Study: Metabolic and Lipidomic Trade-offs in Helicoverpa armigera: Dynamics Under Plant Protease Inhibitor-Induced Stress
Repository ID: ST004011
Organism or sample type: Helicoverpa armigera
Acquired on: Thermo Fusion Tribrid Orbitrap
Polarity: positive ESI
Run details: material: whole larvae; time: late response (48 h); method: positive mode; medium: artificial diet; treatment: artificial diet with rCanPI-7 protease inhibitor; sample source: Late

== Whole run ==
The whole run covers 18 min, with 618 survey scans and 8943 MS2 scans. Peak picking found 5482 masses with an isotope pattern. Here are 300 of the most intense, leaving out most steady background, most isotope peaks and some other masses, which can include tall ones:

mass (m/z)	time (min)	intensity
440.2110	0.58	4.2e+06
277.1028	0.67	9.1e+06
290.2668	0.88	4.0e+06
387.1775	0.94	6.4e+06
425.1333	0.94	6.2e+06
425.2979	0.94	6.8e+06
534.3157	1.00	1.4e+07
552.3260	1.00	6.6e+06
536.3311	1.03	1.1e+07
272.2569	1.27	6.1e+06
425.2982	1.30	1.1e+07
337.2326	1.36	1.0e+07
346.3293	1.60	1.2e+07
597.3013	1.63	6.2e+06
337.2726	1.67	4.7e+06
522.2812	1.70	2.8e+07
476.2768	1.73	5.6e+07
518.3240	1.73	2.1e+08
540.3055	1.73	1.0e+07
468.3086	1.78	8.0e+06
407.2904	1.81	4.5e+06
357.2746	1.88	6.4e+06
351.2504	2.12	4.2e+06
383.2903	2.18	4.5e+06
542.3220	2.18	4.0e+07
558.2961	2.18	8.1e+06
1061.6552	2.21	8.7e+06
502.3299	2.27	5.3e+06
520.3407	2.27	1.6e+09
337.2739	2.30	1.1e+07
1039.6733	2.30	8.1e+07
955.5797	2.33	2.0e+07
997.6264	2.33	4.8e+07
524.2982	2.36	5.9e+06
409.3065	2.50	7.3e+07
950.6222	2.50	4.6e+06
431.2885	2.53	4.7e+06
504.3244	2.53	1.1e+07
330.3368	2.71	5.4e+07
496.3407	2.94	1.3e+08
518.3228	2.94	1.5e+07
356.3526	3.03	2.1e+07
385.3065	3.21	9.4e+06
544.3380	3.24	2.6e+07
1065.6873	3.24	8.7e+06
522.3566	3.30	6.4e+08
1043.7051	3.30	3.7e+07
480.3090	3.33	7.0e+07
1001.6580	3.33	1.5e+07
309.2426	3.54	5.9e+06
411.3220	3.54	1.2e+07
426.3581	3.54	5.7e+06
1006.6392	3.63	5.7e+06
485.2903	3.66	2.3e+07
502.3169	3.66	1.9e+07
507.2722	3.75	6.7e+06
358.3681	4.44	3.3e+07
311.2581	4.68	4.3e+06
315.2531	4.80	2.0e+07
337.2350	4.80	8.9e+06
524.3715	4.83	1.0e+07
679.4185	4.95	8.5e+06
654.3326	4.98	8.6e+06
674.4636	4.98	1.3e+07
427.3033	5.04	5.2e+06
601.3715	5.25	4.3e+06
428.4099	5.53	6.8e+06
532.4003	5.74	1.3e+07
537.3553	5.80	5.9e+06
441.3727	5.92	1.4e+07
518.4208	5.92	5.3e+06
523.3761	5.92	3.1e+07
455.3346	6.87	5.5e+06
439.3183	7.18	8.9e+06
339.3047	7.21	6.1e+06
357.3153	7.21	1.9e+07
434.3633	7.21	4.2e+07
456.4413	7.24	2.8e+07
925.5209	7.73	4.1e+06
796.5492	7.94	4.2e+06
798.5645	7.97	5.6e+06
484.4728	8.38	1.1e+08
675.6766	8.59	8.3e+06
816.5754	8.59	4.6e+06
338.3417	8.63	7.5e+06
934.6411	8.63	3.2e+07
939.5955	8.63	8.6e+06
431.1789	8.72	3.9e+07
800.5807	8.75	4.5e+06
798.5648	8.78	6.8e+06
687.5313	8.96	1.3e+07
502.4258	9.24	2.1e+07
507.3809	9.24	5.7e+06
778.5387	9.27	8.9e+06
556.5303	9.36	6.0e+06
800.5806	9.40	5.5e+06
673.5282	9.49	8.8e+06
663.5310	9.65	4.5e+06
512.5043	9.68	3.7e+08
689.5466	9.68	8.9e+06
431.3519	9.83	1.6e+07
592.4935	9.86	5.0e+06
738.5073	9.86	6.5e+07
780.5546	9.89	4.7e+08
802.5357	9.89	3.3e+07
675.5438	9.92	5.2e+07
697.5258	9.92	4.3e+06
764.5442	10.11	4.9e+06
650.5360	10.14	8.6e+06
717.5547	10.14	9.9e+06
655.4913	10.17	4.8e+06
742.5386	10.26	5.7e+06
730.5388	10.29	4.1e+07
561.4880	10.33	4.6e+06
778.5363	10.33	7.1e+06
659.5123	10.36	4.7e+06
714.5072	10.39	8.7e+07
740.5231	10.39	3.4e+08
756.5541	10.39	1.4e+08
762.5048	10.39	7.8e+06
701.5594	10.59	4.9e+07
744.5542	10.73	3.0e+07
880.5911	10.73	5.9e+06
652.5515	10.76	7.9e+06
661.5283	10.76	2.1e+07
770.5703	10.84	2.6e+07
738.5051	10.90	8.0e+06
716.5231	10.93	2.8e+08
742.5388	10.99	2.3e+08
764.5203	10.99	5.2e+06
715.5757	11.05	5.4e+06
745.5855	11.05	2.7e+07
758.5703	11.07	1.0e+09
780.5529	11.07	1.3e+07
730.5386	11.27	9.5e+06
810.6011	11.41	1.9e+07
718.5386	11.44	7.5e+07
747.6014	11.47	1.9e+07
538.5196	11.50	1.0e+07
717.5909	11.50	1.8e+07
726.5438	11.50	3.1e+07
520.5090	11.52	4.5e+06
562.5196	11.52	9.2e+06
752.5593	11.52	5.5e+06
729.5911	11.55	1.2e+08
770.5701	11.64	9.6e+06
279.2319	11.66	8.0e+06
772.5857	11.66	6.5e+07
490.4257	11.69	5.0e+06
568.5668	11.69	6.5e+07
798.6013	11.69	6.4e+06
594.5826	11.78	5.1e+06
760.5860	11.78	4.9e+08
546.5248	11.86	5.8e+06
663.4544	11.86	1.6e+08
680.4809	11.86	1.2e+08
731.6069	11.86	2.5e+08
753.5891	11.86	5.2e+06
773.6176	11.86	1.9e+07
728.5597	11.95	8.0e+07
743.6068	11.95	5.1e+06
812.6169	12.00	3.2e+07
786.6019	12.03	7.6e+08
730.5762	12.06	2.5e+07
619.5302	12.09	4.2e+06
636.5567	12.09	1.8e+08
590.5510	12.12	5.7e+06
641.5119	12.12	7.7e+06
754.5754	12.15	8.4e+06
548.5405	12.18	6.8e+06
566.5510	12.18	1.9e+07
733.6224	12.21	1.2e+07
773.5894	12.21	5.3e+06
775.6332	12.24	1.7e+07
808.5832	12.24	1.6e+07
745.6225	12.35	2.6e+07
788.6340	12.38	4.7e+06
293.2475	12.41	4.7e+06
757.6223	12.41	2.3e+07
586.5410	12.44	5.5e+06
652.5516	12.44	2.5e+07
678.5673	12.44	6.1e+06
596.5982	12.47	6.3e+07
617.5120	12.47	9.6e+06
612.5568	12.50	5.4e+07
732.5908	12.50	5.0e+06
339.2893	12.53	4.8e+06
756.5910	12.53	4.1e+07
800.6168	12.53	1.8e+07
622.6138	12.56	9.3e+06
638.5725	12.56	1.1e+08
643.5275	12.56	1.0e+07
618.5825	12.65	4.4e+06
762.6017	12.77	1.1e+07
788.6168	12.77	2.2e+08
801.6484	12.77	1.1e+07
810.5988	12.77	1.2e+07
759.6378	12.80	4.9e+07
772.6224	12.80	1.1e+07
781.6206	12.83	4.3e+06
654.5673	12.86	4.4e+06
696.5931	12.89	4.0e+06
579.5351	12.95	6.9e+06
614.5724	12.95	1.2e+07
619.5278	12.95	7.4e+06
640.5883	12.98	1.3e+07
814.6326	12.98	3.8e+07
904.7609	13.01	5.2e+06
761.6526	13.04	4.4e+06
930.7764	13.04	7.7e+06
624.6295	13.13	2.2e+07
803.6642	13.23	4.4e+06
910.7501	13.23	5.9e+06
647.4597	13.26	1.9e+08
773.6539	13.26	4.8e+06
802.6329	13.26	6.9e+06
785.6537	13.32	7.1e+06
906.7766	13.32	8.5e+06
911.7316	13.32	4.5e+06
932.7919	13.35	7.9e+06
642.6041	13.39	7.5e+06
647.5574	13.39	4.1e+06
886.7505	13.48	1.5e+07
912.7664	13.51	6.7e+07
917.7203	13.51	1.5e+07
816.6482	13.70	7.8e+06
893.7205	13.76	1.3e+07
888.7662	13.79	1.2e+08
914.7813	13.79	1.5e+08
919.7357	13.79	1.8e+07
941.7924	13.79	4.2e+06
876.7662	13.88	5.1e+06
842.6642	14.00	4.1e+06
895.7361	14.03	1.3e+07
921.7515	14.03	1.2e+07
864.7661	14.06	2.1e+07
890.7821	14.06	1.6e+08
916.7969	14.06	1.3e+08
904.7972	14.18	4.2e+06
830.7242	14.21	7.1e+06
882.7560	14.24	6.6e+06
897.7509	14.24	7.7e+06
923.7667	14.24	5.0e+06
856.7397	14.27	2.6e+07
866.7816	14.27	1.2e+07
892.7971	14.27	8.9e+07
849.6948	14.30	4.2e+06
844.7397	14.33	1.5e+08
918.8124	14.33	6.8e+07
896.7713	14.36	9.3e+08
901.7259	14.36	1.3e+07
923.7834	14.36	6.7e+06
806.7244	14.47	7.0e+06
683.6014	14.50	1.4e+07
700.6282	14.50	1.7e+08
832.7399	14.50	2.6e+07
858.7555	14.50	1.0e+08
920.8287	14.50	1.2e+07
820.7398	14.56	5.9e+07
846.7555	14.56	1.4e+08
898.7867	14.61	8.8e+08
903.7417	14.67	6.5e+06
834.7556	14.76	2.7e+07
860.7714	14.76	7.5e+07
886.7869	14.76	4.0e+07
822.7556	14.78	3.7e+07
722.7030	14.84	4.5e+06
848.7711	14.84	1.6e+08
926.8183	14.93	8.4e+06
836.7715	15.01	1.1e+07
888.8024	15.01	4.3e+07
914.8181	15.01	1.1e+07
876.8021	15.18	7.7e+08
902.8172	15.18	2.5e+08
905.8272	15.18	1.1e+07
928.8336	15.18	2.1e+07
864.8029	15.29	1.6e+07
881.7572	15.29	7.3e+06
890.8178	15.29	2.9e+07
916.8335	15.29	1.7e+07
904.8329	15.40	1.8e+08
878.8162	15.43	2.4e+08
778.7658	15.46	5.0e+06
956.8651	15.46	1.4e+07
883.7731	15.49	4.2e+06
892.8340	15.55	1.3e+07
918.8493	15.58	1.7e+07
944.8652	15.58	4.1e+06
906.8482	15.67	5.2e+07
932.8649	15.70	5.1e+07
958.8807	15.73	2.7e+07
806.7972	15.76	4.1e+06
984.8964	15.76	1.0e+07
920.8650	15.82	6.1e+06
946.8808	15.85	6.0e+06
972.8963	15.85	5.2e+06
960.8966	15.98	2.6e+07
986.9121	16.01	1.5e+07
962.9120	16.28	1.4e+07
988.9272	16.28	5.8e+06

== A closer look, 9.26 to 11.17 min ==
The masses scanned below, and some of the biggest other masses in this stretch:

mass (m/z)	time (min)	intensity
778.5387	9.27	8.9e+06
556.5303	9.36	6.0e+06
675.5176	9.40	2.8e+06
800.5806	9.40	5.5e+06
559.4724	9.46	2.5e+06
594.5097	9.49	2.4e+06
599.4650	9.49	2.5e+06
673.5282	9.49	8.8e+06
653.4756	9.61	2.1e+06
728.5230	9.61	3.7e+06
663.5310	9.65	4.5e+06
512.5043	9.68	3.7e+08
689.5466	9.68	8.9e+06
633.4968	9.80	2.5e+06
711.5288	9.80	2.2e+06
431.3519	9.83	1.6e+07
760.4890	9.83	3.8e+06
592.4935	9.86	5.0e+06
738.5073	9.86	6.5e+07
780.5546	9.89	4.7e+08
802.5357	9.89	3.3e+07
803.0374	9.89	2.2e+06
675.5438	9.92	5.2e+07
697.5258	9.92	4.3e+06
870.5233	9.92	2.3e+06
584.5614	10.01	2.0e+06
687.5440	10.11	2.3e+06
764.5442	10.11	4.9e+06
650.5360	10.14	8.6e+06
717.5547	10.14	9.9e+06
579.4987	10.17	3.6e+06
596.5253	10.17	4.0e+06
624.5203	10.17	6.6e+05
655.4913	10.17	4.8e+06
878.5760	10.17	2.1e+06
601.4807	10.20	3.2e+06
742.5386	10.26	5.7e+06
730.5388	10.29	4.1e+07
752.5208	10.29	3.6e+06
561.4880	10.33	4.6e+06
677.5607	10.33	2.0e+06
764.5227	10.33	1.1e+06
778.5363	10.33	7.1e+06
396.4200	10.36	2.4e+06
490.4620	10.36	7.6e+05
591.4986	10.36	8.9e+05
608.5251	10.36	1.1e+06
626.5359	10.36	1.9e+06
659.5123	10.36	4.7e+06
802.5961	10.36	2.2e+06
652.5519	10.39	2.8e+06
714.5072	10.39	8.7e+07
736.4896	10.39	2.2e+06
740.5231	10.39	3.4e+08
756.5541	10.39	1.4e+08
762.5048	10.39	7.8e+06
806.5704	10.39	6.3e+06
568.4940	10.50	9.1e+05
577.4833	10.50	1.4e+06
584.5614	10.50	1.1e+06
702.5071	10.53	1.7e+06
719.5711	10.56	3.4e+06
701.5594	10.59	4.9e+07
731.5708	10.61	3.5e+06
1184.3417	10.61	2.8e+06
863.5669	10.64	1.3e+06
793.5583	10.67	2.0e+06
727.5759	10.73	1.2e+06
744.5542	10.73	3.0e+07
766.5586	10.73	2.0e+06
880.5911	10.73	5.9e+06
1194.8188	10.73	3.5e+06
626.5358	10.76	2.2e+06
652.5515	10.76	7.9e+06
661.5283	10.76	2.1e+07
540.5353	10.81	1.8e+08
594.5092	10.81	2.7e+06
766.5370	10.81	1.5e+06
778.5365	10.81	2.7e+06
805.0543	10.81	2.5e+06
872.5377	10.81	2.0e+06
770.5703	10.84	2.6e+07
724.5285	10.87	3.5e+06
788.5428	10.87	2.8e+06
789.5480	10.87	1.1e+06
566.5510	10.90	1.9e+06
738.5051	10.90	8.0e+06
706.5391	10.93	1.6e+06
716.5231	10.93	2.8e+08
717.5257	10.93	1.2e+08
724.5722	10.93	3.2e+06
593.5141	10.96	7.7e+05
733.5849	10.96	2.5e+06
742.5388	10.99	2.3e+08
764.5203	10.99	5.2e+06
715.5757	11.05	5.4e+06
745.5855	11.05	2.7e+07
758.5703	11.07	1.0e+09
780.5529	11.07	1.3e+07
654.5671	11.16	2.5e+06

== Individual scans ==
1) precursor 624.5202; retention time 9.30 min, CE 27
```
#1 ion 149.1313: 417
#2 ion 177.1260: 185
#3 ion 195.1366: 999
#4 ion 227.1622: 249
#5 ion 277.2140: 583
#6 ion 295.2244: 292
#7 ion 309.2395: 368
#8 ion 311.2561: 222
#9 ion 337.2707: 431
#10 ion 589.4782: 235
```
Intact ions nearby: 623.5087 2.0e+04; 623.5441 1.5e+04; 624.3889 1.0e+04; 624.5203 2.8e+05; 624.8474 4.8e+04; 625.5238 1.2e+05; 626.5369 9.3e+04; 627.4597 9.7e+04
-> Likely formula C37H66O6 ([M+NH4]+, ion C37H70NO6+). Estimated probability 0.77.
Peak assignments: 149.1313 C11H17+; 177.1260 C12H17O+; 195.1366 C12H19O2+; 227.1622 C13H23O3+; 277.2140 C18H29O2+; 295.2244 C18H31O3+; 309.2395 C19H33O3+; 311.2561 C19H35O3+; 337.2707 C21H37O3+; 589.4782 C37H65O5+ loss of H2O + NH3

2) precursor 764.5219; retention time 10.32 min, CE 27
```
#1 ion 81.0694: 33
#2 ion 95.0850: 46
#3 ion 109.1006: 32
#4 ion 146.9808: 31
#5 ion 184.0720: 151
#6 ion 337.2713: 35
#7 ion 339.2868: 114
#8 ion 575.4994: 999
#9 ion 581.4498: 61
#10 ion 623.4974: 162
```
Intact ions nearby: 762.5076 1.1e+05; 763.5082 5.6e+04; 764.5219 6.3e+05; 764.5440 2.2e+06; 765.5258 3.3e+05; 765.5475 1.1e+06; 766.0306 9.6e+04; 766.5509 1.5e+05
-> Ion formula C41H76NNaO8P+; adduct and structure open. Estimated probability 0.91. Likely class: Glycerophospholipids. This ion alone may not settle the call.
Peak assignments: 95.0850 C7H11+; 339.2868 C21H39O3+

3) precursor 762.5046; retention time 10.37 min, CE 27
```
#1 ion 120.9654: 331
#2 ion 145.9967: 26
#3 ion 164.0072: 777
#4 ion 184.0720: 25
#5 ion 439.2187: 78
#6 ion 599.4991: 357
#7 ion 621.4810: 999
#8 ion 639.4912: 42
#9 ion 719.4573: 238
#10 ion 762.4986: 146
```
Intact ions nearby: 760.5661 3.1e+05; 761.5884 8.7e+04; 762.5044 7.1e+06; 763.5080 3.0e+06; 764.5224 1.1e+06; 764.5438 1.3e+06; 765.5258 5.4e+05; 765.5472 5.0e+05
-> Likely formula C41H74NO8P ([M+Na]+, ion C41H74NNaO8P+). Estimated probability 0.94. Likely class: Glycerophospholipids.
Peak assignments: 164.0072 C2H8NNaO4P+; 439.2187 C21H37NaO6P+; 621.4810 C39H66NaO4+ loss of C2H8NO4P; 719.4573 C39H69NaO8P+ loss of C2H5N; 762.4986 precursor

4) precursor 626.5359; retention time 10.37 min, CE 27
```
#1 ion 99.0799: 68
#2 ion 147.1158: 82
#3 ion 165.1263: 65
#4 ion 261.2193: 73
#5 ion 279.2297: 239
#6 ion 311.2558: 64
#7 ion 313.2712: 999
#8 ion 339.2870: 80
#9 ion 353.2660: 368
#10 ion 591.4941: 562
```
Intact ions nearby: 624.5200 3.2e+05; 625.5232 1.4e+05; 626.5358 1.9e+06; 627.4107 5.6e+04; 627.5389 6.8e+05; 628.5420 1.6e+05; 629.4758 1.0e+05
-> Ion formula probably C37H72NO6+.
Peak assignments: 99.0799 C6H11O+; 147.1158 C11H15+; 165.1263 C11H17O+; 261.2193 C18H29O+; 279.2297 C18H31O2+; 311.2558 C19H35O3+; 313.2712 C19H37O3+; 339.2870 C21H39O3+; 353.2660 C21H37O4+; 591.4941 C37H67O5+ loss of H2O + NH3

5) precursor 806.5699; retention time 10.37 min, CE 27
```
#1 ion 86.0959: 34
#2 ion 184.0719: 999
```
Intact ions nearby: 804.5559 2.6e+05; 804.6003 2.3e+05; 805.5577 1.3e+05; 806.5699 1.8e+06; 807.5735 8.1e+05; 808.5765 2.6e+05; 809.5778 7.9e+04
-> Lipid PC 38:6 (C46H80NO8P, [M+H]+); chains and positions are not fixed. Estimated probability 0.96.
Peak assignments: 184.0719 C5H15NO4P+

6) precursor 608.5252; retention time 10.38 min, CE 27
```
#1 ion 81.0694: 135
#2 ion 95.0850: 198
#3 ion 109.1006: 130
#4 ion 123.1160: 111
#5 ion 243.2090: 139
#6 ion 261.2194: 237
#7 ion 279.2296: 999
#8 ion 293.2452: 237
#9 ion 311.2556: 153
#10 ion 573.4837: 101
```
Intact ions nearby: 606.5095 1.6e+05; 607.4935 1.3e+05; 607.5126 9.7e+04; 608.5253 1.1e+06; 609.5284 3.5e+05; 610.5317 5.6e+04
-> Ion formula C37H70NO5+; adduct and structure open. Estimated probability 0.93.
Peak assignments: 81.0694 C6H9+; 95.0850 C7H11+; 109.1006 C8H13+; 123.1160 C9H15+; 243.2090 C18H27+; 261.2194 C18H29O+; 279.2296 C18H31O2+; 293.2452 C19H33O2+; 311.2556 C19H35O3+; 573.4837 C37H65O4+ loss of H2O + NH3

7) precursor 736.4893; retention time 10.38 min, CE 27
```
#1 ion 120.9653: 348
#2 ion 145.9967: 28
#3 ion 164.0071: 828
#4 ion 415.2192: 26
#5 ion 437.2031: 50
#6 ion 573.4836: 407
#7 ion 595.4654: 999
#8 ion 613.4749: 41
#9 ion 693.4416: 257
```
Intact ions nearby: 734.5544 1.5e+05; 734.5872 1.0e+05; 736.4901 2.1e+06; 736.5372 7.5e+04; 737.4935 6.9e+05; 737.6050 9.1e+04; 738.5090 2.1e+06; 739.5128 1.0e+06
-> Likely formula C39H72NO8P ([M+Na]+, ion C39H72NNaO8P+). Estimated probability 0.99. Likely class: Glycerophospholipids.
Peak assignments: 164.0071 C2H8NNaO4P+; 437.2031 C21H35NaO6P+; 595.4654 C37H64NaO4+ loss of C2H8NO4P; 693.4416 C37H67NaO8P+ loss of C2H5N

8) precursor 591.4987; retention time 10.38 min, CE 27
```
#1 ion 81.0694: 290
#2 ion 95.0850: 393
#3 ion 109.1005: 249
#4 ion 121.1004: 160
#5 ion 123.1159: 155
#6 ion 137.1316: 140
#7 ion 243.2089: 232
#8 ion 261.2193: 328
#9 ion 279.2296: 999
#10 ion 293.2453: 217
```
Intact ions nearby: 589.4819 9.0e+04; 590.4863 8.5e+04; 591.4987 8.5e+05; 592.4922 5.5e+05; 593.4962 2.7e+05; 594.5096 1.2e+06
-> Ion formula probably C37H67O5+. Estimated probability 0.80.
Peak assignments: 81.0694 C6H9+; 95.0850 C7H11+; 109.1005 C8H13+; 121.1004 C9H13+; 123.1159 C9H15+; 137.1316 C10H17+; 243.2089 C18H27+; 261.2193 C18H29O+; 279.2296 C18H31O2+; 293.2453 C19H33O2+

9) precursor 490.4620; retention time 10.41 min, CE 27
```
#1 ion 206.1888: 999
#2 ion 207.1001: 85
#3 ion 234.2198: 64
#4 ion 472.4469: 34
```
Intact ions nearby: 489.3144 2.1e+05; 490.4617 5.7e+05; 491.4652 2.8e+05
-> Ion formula C32H60NO2+; adduct and structure open. Estimated probability 0.93. Likely class: Fatty Acyls.
Peak assignments: 206.1888 C14H24N+; 234.2198 C16H28N+

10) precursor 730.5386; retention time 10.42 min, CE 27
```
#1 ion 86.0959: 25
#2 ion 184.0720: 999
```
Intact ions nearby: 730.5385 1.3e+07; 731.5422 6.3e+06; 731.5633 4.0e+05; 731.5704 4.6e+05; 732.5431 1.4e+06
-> Ion formula C40H77NO8P+; adduct and structure open. Estimated probability 1.00. Likely class: Glycerophospholipids.
Peak assignments: 184.0720 C5H15NO4P+

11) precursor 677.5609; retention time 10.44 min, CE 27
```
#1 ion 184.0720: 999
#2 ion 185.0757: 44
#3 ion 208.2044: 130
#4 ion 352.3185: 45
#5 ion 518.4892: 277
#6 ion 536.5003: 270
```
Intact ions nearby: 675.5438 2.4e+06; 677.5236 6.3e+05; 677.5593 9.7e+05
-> sphingomyelin; SM 32:0;O2; C37H77N2O6P; [M+H]+.
Peak assignments: 184.0720 C5H15NO4P+; 208.2044 C14H26N+; 352.3185 C22H42NO2+; 518.4892 C34H64NO2+; 536.5003 C34H66NO3+

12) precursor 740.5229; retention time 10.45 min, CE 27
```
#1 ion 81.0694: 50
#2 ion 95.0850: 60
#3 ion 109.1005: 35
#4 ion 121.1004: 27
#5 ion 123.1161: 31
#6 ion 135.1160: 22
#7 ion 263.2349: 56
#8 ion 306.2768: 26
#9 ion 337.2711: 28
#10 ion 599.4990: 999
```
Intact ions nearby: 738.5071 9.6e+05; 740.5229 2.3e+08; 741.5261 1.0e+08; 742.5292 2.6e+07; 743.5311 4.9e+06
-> Appears at about the same time as scan 3, and the two masses fit one molecule, C41H74NO8P, as [M+Na]+ there and [M+H]+ here. [M+H]+ of PE 36:4, C41H74NO8P (rule-based lipid annotation).
Peak assignments: 81.0694 C6H9+; 95.0850 C7H11+; 263.2349 C18H31O+; 599.4990 C39H67O4+ loss of C2H8NO4P

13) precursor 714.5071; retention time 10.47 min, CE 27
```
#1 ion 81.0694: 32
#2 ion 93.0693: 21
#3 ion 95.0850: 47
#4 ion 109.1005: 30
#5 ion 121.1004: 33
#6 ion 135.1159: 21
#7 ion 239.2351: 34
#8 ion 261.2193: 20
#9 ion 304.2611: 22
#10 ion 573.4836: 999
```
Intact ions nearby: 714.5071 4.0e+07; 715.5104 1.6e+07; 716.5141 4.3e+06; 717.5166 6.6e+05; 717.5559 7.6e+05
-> Elutes with scan 7, and together they fit one molecule, C39H72NO8P, as [M+Na]+ there and [M+H]+ here. Level 3: PE 34:3 | C39H72NO8P | [M+H]+.
Peak assignments: 95.0850 C7H11+; 573.4836 C37H65O4+ loss of C2H8NO4P

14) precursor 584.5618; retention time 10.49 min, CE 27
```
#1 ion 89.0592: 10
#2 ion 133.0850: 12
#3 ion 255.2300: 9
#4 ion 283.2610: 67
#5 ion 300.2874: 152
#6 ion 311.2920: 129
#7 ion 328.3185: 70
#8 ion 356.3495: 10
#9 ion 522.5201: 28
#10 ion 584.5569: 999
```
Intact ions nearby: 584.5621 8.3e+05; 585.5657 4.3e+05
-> Ion formula probably C36H74NO4+. Estimated probability 0.73.
Peak assignments: 255.2300 C16H31O2+; 283.2610 C18H35O2+; 300.2874 C18H38NO2+; 311.2920 C20H39O2+; 328.3185 C20H42NO2+; 356.3495 C22H46NO2+; 522.5201 C34H68NO2+ loss of C2H6O2; 584.5569 precursor

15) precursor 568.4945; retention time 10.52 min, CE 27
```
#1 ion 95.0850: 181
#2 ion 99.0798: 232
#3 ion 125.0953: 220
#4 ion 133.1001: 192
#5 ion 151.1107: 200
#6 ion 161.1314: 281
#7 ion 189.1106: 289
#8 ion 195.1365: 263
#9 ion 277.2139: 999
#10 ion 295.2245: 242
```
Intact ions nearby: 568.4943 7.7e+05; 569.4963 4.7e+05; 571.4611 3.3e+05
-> Ion formula probably C34H66NO5+. Estimated probability 0.69.
Peak assignments: 95.0850 C7H11+; 99.0798 C6H11O+; 125.0953 C8H13O+; 133.1001 C10H13+; 151.1107 C10H15O+; 161.1314 C12H17+; 189.1106 C9H17O4+; 195.1365 C12H19O2+; 277.2139 C18H29O2+; 295.2245 C18H31O3+

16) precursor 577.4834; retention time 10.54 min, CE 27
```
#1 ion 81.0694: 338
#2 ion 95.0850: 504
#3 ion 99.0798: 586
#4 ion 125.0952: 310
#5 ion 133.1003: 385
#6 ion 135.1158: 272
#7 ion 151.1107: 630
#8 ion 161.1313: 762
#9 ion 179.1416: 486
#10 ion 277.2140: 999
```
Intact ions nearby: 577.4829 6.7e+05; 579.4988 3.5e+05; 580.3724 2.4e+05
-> Ion formula probably C36H65O5+. Estimated probability 0.63.
Peak assignments: 81.0694 C6H9+; 95.0850 C7H11+; 99.0798 C6H11O+; 125.0952 C8H13O+; 133.1003 C10H13+; 135.1158 C10H15+; 151.1107 C10H15O+; 161.1313 C12H17+; 179.1416 C12H19O+; 277.2140 C18H29O2+

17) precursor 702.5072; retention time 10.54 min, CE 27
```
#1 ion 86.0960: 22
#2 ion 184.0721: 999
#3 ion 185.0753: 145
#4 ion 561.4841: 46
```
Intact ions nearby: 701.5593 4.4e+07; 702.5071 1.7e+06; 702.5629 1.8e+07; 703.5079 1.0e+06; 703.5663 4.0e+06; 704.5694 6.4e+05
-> Likely formula C38H72NO8P ([M+H]+, ion C38H73NO8P+). Estimated probability 1.00. Likely class: Glycerophospholipids.
Peak assignments: 184.0721 C5H15NO4P+; 561.4841 C36H65O4+ loss of C2H8NO4P

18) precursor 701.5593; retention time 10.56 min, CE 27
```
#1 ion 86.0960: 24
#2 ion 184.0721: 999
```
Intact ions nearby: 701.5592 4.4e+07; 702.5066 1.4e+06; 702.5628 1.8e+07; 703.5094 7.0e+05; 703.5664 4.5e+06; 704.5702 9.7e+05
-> Likely formula C39H77N2O6P ([M+H]+, ion C39H78N2O6P+). Estimated probability 1.00. Likely class: Sphingolipids.
Peak assignments: 184.0721 C5H15NO4P+

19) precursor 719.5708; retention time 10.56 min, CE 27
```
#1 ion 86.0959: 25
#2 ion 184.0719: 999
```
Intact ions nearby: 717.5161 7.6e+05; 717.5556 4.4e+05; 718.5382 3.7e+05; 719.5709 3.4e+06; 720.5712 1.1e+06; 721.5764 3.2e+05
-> Likely formula C39H79N2O7P ([M+H]+, ion C39H80N2O7P+). Estimated probability 0.91.
Peak assignments: 184.0719 C5H15NO4P+

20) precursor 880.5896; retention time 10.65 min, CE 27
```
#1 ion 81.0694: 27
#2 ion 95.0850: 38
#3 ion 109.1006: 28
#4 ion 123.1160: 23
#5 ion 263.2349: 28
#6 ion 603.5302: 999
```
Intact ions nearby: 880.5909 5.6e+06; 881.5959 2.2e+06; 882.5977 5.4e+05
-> [M+NH4]+ of PI 36:2, C45H83O13P (rule-based lipid annotation).
Peak assignments: 603.5302 C39H71O4+

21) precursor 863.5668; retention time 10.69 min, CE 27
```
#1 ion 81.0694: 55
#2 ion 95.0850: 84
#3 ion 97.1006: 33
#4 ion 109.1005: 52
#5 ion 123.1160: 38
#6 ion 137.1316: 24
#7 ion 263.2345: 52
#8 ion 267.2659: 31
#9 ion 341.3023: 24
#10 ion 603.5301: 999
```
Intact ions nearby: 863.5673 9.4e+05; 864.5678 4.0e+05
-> Comes out with scan 20, and together they fit one molecule, C45H83O13P, as [M+NH4]+ there and [M+H]+ here. That would make the ion C45H84O13P+.
Peak assignments: 81.0694 C6H9+; 95.0850 C7H11+; 109.1005 C8H13+; 263.2345 C18H31O+; 603.5301 C39H71O4+

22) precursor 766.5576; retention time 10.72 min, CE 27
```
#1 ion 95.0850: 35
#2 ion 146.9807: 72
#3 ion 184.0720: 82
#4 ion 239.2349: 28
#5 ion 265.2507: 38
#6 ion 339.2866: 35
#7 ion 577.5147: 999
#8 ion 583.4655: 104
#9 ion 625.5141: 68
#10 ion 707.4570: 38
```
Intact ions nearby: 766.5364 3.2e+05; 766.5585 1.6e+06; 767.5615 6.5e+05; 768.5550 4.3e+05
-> Likely formula C40H77O10P ([M+NH4]+, ion C40H81NO10P+). Estimated probability 0.97. Likely class: Glycerophospholipids.
Peak assignments: 184.0720 C5H15NO4P+; 577.5147 C37H69O4+; 583.4655 C31H68O7P+ loss of C9H13NO3; 625.5141 C34H74O7P+ loss of C6H7NO3

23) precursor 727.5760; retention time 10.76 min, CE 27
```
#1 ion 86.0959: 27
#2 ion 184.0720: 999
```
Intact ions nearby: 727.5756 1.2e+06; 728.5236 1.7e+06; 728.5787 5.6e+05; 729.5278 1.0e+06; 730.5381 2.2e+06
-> Likely formula C41H79N2O6P ([M+H]+, ion C41H80N2O6P+). Estimated probability 0.98. Likely class: Sphingolipids.
Peak assignments: 184.0720 C5H15NO4P+

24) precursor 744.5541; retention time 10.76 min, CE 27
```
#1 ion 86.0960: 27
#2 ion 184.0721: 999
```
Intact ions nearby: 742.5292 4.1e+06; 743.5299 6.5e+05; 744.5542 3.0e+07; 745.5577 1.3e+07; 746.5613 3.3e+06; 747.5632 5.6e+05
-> Likely formula C41H78NO8P ([M+H]+, ion C41H79NO8P+). Estimated probability 1.00. Likely class: Glycerophospholipids.
Peak assignments: 184.0721 C5H15NO4P+

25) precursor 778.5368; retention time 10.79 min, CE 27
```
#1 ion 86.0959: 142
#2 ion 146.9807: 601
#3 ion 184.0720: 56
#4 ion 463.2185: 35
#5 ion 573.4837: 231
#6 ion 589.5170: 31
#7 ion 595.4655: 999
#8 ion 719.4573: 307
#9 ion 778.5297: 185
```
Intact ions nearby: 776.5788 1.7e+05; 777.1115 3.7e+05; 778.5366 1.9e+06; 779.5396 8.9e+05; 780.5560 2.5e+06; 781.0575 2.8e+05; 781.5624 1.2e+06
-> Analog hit: PC 34:1 | [M+Na]+ | delta -4.0313 | -H4. That gives C42H78NO8P ([M+Na]+). Most simply four fewer hydrogens (two more double bonds or rings), position undetermined.
Peak assignments: 86.0959 C5H12N+; 146.9807 C2H5NaO4P+; 463.2185 C23H37NaO6P+; 719.4573 C39H69NaO8P+ loss of C3H9N; 778.5297 precursor

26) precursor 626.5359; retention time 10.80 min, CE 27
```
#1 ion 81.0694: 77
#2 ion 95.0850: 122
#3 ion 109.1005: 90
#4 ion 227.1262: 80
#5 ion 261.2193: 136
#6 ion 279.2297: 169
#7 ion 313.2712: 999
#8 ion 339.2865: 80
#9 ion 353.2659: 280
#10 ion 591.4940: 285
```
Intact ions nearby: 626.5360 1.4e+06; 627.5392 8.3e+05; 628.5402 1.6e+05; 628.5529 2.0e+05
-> Ion formula probably C37H72NO6+.
Peak assignments: 81.0694 C6H9+; 95.0850 C7H11+; 109.1005 C8H13+; 227.1262 C12H19O4+; 261.2193 C18H29O+; 279.2297 C18H31O2+; 313.2712 C19H37O3+; 339.2865 C21H39O3+; 353.2659 C21H37O4+; 591.4940 C37H67O5+ loss of H2O + NH3

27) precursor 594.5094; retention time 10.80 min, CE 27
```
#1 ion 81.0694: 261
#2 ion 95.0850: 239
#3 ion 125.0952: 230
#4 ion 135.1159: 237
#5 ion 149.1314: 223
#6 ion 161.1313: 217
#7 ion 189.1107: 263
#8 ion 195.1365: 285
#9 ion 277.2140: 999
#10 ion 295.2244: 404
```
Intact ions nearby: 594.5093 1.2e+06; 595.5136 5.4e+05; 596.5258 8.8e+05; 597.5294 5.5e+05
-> Likely formula C36H64O5 ([M+NH4]+, ion C36H68NO5+). Estimated probability 0.91.
Peak assignments: 81.0694 C6H9+; 95.0850 C7H11+; 125.0952 C8H13O+; 135.1159 C10H15+; 149.1314 C11H17+; 161.1313 C12H17+; 189.1107 C9H17O4+; 195.1365 C12H19O2+; 277.2140 C18H29O2+; 295.2244 C18H31O3+

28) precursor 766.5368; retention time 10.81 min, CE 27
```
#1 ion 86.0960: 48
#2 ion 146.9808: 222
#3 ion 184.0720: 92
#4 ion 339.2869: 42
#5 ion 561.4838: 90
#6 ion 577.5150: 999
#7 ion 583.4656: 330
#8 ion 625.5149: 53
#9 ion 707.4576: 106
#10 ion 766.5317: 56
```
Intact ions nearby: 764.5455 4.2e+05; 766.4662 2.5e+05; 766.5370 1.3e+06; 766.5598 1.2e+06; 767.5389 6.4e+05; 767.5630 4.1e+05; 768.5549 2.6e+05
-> Ion formula C41H78NNaO8P+; adduct and structure open. Estimated probability 0.97. Likely class: Glycerophospholipids.
Peak assignments: 86.0960 C5H12N+; 146.9808 C2H5NaO4P+; 339.2869 C21H39O3+; 707.4576 C38H69NaO8P+ loss of C3H9N; 766.5317 precursor

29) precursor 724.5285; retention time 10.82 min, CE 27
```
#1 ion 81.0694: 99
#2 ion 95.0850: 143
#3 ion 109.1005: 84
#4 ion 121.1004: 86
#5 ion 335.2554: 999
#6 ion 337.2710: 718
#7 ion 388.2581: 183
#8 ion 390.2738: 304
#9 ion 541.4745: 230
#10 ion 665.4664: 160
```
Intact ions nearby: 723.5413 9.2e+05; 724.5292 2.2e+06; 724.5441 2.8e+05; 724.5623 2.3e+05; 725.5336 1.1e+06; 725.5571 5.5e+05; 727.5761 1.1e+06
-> Likely formula C41H74NO7P ([M+H]+, ion C41H75NO7P+). Estimated probability 0.95. Likely class: Glycerophospholipids.
Peak assignments: 81.0694 C6H9+; 95.0850 C7H11+; 109.1005 C8H13+; 121.1004 C9H13+; 335.2554 C21H35O3+; 337.2710 C21H37O3+; 388.2581 C20H39NO4P+; 390.2738 C20H41NO4P+; 541.4745 C40H61+

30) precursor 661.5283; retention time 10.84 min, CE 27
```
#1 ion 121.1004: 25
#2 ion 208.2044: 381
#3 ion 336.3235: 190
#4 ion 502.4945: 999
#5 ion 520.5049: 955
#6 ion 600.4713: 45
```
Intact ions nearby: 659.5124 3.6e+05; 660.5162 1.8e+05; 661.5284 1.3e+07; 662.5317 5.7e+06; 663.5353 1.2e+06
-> Tentative: PE-Cer 14:1;O2/20:0 (C36H73N2O6P, [M+H]+). Double-bond positions are not determined. Compound class: ceramide phosphoethanolamine.
Peak assignments: 121.1004 C9H13+; 502.4945 C34H64NO+; 520.5049 C34H66NO2+ loss of C2H8NO4P; 600.4713 C34H67NO5P+ loss of C2H7NO

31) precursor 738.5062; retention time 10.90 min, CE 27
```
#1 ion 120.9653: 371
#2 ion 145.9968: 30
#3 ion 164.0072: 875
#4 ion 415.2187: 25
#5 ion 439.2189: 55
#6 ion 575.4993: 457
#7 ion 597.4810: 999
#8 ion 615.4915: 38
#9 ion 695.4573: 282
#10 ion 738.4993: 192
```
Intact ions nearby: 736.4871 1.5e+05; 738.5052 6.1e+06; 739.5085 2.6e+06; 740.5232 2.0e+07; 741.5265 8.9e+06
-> Likely formula C39H74NO8P ([M+Na]+, ion C39H74NNaO8P+). Estimated probability 0.94. Likely class: Glycerophospholipids.
Peak assignments: 164.0072 C2H8NNaO4P+; 439.2189 C21H37NaO6P+; 597.4810 C37H66NaO4+ loss of C2H8NO4P; 695.4573 C37H69NaO8P+ loss of C2H5N; 738.4993 precursor

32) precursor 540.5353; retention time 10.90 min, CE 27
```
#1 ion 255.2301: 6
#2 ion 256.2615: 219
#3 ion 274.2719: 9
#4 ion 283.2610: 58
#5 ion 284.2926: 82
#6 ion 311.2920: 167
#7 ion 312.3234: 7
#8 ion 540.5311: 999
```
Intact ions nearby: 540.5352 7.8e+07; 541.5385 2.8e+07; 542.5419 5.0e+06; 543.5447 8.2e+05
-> Ion formula C34H70NO3+; adduct and structure open. Estimated probability 0.99.
Peak assignments: 256.2615 C16H34NO+; 274.2719 C16H36NO2+; 283.2610 C18H35O2+; 284.2926 C18H38NO+; 311.2920 C20H39O2+; 540.5311 precursor

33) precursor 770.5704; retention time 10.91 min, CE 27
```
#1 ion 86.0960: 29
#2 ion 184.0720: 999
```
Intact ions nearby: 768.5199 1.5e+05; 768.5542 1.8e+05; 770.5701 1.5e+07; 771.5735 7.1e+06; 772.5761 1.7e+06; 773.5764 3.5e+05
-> Ion formula C43H81NO8P+; adduct and structure open. Estimated probability 0.99. Likely class: Glycerophospholipids.
Peak assignments: 184.0720 C5H15NO4P+

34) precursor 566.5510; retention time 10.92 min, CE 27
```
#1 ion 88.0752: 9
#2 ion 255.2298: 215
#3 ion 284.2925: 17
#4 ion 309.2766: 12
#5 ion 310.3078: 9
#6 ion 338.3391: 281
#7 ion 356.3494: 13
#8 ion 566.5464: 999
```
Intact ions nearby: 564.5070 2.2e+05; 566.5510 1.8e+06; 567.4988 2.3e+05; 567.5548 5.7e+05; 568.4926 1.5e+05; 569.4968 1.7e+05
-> Ion formula probably C36H72NO3+. Estimated probability 0.78.
Peak assignments: 255.2298 C16H31O2+; 284.2925 C18H38NO+; 309.2766 C20H37O2+; 338.3391 C22H44NO+; 356.3494 C22H46NO2+; 566.5464 precursor

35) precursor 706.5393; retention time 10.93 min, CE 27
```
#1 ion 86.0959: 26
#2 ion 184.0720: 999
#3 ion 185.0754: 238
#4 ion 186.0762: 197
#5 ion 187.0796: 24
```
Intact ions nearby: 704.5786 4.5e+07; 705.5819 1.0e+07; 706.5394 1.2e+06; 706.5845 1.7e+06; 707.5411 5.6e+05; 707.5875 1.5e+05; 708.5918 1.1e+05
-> Likely formula C38H76NO8P ([M+H]+, ion C38H77NO8P+). Estimated probability 0.96. Likely class: Glycerophospholipids.
Peak assignments: 184.0720 C5H15NO4P+

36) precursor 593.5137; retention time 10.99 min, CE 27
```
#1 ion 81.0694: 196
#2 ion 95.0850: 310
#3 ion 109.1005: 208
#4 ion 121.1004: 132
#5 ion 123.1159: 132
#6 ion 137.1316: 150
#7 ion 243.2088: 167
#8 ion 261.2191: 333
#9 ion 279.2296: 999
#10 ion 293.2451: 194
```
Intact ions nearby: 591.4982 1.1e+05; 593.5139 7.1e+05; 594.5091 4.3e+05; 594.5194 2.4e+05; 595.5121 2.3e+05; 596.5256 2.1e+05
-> Ion formula C37H69O5+; adduct and structure open. Estimated probability 0.93. Likely class: Fatty Acyls.
Peak assignments: 81.0694 C6H9+; 95.0850 C7H11+; 109.1005 C8H13+; 121.1004 C9H13+; 123.1159 C9H15+; 137.1316 C10H17+; 243.2088 C18H27+; 261.2191 C18H29O+; 279.2296 C18H31O2+; 293.2451 C19H33O2+

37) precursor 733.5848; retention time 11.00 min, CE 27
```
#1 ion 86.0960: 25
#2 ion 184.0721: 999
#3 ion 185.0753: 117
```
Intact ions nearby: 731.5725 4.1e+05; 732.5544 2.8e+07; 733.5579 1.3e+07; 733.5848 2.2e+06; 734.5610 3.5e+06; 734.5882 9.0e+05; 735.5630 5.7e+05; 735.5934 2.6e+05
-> A weak lead: SM 35:1;O3, C40H81N2O7P, [M+H]+. Estimated probability 0.70. The spectrum may be mixed.
Peak assignments: 184.0721 C5H15NO4P+

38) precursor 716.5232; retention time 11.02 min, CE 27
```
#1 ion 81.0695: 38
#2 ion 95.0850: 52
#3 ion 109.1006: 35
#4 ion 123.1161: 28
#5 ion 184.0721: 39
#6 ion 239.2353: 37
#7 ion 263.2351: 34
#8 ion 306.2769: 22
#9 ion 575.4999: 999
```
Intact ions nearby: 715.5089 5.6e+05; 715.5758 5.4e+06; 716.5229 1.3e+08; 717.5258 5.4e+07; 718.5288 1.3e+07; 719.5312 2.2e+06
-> Appears at about the same time as scan 31, and together they fit one molecule, C39H74NO8P, as [M+Na]+ there and [M+H]+ here. phosphatidylethanolamine; PE 34:2; C39H74NO8P; [M+H]+.
Peak assignments: 95.0850 C7H11+; 575.4999 C37H67O4+ loss of C2H8NO4P

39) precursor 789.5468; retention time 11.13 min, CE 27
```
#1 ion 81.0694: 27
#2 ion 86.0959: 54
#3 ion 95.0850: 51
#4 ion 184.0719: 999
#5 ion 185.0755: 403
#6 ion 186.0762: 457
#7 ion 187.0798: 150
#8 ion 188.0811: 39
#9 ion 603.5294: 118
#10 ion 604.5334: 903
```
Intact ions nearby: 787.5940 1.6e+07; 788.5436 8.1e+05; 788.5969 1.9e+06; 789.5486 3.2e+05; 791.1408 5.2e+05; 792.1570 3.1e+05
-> Ion formula C42H79NO10P+; adduct and structure open. What was isolated is the M+1 isotope of that ion.

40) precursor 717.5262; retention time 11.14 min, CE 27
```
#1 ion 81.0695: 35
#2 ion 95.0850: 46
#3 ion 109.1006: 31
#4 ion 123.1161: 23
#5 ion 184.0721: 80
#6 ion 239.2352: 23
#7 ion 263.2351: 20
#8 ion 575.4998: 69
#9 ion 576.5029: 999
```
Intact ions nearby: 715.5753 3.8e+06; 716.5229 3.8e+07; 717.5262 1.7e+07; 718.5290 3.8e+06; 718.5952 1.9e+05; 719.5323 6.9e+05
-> Ion formula C39H75NO8P+; adduct and structure open. What was isolated is the M+1 isotope of that ion.

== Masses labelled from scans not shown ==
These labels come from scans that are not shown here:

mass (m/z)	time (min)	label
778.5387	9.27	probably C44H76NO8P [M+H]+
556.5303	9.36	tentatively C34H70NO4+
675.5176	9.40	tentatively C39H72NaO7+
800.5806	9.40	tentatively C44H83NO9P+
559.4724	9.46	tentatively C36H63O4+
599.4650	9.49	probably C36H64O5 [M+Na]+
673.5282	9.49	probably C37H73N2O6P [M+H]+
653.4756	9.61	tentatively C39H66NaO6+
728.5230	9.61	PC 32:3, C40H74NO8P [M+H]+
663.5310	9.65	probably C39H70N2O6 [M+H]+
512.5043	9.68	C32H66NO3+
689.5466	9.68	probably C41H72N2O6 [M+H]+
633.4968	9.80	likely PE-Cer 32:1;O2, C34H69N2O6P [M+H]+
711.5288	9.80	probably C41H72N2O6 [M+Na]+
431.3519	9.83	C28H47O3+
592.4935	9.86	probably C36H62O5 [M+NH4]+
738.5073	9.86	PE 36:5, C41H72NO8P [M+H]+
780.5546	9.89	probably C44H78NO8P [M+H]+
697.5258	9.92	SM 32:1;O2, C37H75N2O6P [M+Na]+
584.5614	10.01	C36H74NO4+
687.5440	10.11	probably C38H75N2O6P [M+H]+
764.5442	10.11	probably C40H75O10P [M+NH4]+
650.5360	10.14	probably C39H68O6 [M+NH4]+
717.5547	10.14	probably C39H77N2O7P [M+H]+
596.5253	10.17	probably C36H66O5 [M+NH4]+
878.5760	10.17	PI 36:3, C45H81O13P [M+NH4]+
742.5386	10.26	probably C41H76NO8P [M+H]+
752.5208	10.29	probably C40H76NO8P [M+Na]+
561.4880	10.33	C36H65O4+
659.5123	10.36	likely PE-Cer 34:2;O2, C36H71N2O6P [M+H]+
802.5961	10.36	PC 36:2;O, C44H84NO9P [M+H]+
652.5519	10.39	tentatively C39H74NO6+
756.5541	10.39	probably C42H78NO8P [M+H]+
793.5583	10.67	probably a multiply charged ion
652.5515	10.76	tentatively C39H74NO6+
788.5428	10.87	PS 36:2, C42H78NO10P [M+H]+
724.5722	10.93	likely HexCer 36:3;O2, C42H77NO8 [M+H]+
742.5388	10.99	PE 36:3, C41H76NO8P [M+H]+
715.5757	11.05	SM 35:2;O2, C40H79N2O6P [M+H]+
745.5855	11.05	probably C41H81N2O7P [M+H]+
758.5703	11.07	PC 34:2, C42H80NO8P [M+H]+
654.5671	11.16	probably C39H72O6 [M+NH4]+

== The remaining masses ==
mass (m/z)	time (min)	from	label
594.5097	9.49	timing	probably [M+NH4]+ of the molecule that gives 599.4650 (C36H64O5)
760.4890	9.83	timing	probably [M+Na]+ of the molecule that gives 738.5073 (PE 36:5)
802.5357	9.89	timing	probably [M+Na]+ of the molecule that gives 780.5546 (C44H78NO8P)
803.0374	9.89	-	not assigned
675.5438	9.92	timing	probably [M+H]+ of the molecule that gives 697.5258 (SM 32:1;O2)
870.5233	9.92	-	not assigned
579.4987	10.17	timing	probably [M+H]+ of the molecule that gives 596.5253 (C36H66O5)
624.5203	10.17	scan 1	probably C37H66O6 [M+NH4]+
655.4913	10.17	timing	probably [M+Na]+ of the molecule that gives 650.5360 (C39H68O6)
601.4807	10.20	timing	probably [M+Na]+ of the molecule that gives 596.5253 (C36H66O5)
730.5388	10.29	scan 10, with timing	probably [M+H]+ of the molecule that gives 752.5208 (C40H76NO8P)
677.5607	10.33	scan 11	SM 32:0;O2, C37H77N2O6P [M+H]+
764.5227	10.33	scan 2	probably C41H76NNaO8P+
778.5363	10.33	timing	probably [M+Na]+ of the molecule that gives 756.5541 (C42H78NO8P)
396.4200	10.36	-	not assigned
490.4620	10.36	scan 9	C32H60NO2+
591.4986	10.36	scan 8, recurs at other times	tentatively C37H67O5+ (perhaps background, or a peak's tail)
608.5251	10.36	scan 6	C37H70NO5+
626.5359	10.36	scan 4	tentatively C37H72NO6+
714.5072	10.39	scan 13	PE 34:3, C39H72NO8P [M+H]+
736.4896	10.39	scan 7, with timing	probably [M+Na]+ of the molecule that gives 714.5072 (PE 34:3)
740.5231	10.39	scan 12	PE 36:4, C41H74NO8P [M+H]+
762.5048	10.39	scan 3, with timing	probably [M+Na]+ of the molecule that gives 740.5231 (PE 36:4)
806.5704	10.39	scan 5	PC 38:6, C46H80NO8P [M+H]+
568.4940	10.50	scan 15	tentatively C34H66NO5+
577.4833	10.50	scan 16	tentatively C36H65O5+
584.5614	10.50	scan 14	tentatively C36H74NO4+
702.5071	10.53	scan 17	probably C38H72NO8P [M+H]+
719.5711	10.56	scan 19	probably C39H79N2O7P [M+H]+
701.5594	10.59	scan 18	probably C39H77N2O6P [M+H]+
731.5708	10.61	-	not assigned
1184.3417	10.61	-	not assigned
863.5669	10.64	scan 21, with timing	probably [M+H]+ of the molecule that gives 880.5911 (PI 36:2)
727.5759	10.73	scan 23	probably C41H79N2O6P [M+H]+
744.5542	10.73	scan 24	probably C41H78NO8P [M+H]+
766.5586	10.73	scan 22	probably C40H77O10P [M+NH4]+
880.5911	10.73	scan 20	PI 36:2, C45H83O13P [M+NH4]+
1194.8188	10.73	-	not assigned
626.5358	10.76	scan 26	tentatively C37H72NO6+
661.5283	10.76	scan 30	tentatively PE-Cer 14:1;O2/20:0 or an isomer, C36H73N2O6P [M+H]+
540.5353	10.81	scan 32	C34H70NO3+
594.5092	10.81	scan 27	probably C36H64O5 [M+NH4]+
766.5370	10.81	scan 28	C41H78NNaO8P+
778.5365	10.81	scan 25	probably C42H78NO8P [M+Na]+
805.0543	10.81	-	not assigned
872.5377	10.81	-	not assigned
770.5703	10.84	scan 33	C43H81NO8P+
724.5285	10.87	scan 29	probably C41H74NO7P [M+H]+
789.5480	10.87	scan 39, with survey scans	probably an isotope peak of 788.5428
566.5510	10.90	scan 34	tentatively C36H72NO3+
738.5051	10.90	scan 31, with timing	probably [M+Na]+ of the molecule that gives 716.5231 (PE 34:2)
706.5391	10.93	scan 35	probably C38H76NO8P [M+H]+
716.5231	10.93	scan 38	PE 34:2, C39H74NO8P [M+H]+
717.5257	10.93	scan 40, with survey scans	probably an isotope peak of 716.5231
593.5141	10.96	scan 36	C37H69O5+
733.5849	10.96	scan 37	tentatively SM 35:1;O3, C40H81N2O7P [M+H]+ (the spectrum may be mixed)
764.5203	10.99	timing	probably [M+Na]+ of the molecule that gives 742.5388 (PE 36:3)
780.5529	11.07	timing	probably [M+Na]+ of the molecule that gives 758.5703 (PC 34:2)

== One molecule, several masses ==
- At 9.49 min, 2 masses probably come from one molecule, C36H64O5: 599.4650 [M+Na]+ and 594.5097 [M+NH4]+.
- At 9.86 min, 2 masses probably come from one molecule, PE 36:5 (C41H72NO8P): 738.5073 [M+H]+ and 760.4890 [M+Na]+.
- At 9.89 min, 2 masses probably come from one molecule, C44H78NO8P: 780.5546 [M+H]+ and 802.5357 [M+Na]+.
- At 9.92 min, 2 masses probably come from one molecule, SM 32:1;O2 (C37H75N2O6P): 697.5258 [M+Na]+ and 675.5438 [M+H]+.
- At 10.14 min, 2 masses probably come from one molecule, C39H68O6: 650.5360 [M+NH4]+ and 655.4913 [M+Na]+.
- At 10.17 min, 3 masses probably come from one molecule, C36H66O5: 596.5253 [M+NH4]+, 579.4987 [M+H]+ and 601.4807 [M+Na]+.
- At 10.29 min, 2 masses probably come from one molecule, C40H76NO8P: 752.5208 [M+Na]+ and 730.5388 [M+H]+.
- At 10.39 min, 2 masses probably come from one molecule, PE 36:4 (C41H74NO8P): 740.5231 [M+H]+ and 762.5048 [M+Na]+.
- At 10.39 min, 2 masses probably come from one molecule, PE 34:3 (C39H72NO8P): 714.5072 [M+H]+ and 736.4896 [M+Na]+.
- At 10.39 min, 2 masses probably come from one molecule, C42H78NO8P: 756.5541 [M+H]+ and 778.5363 [M+Na]+.
- At 10.73 min, 2 masses probably come from one molecule, PI 36:2 (C45H83O13P): 880.5911 [M+NH4]+ and 863.5669 [M+H]+.
- At 10.93 min, 2 masses probably come from one molecule, PE 34:2 (C39H74NO8P): 716.5231 [M+H]+ and 738.5051 [M+Na]+.
- At 10.99 min, 2 masses probably come from one molecule, PE 36:3 (C41H76NO8P): 742.5388 [M+H]+ and 764.5203 [M+Na]+.
- At 11.07 min, 2 masses probably come from one molecule, PC 34:2 (C42H80NO8P): 758.5703 [M+H]+ and 780.5529 [M+Na]+.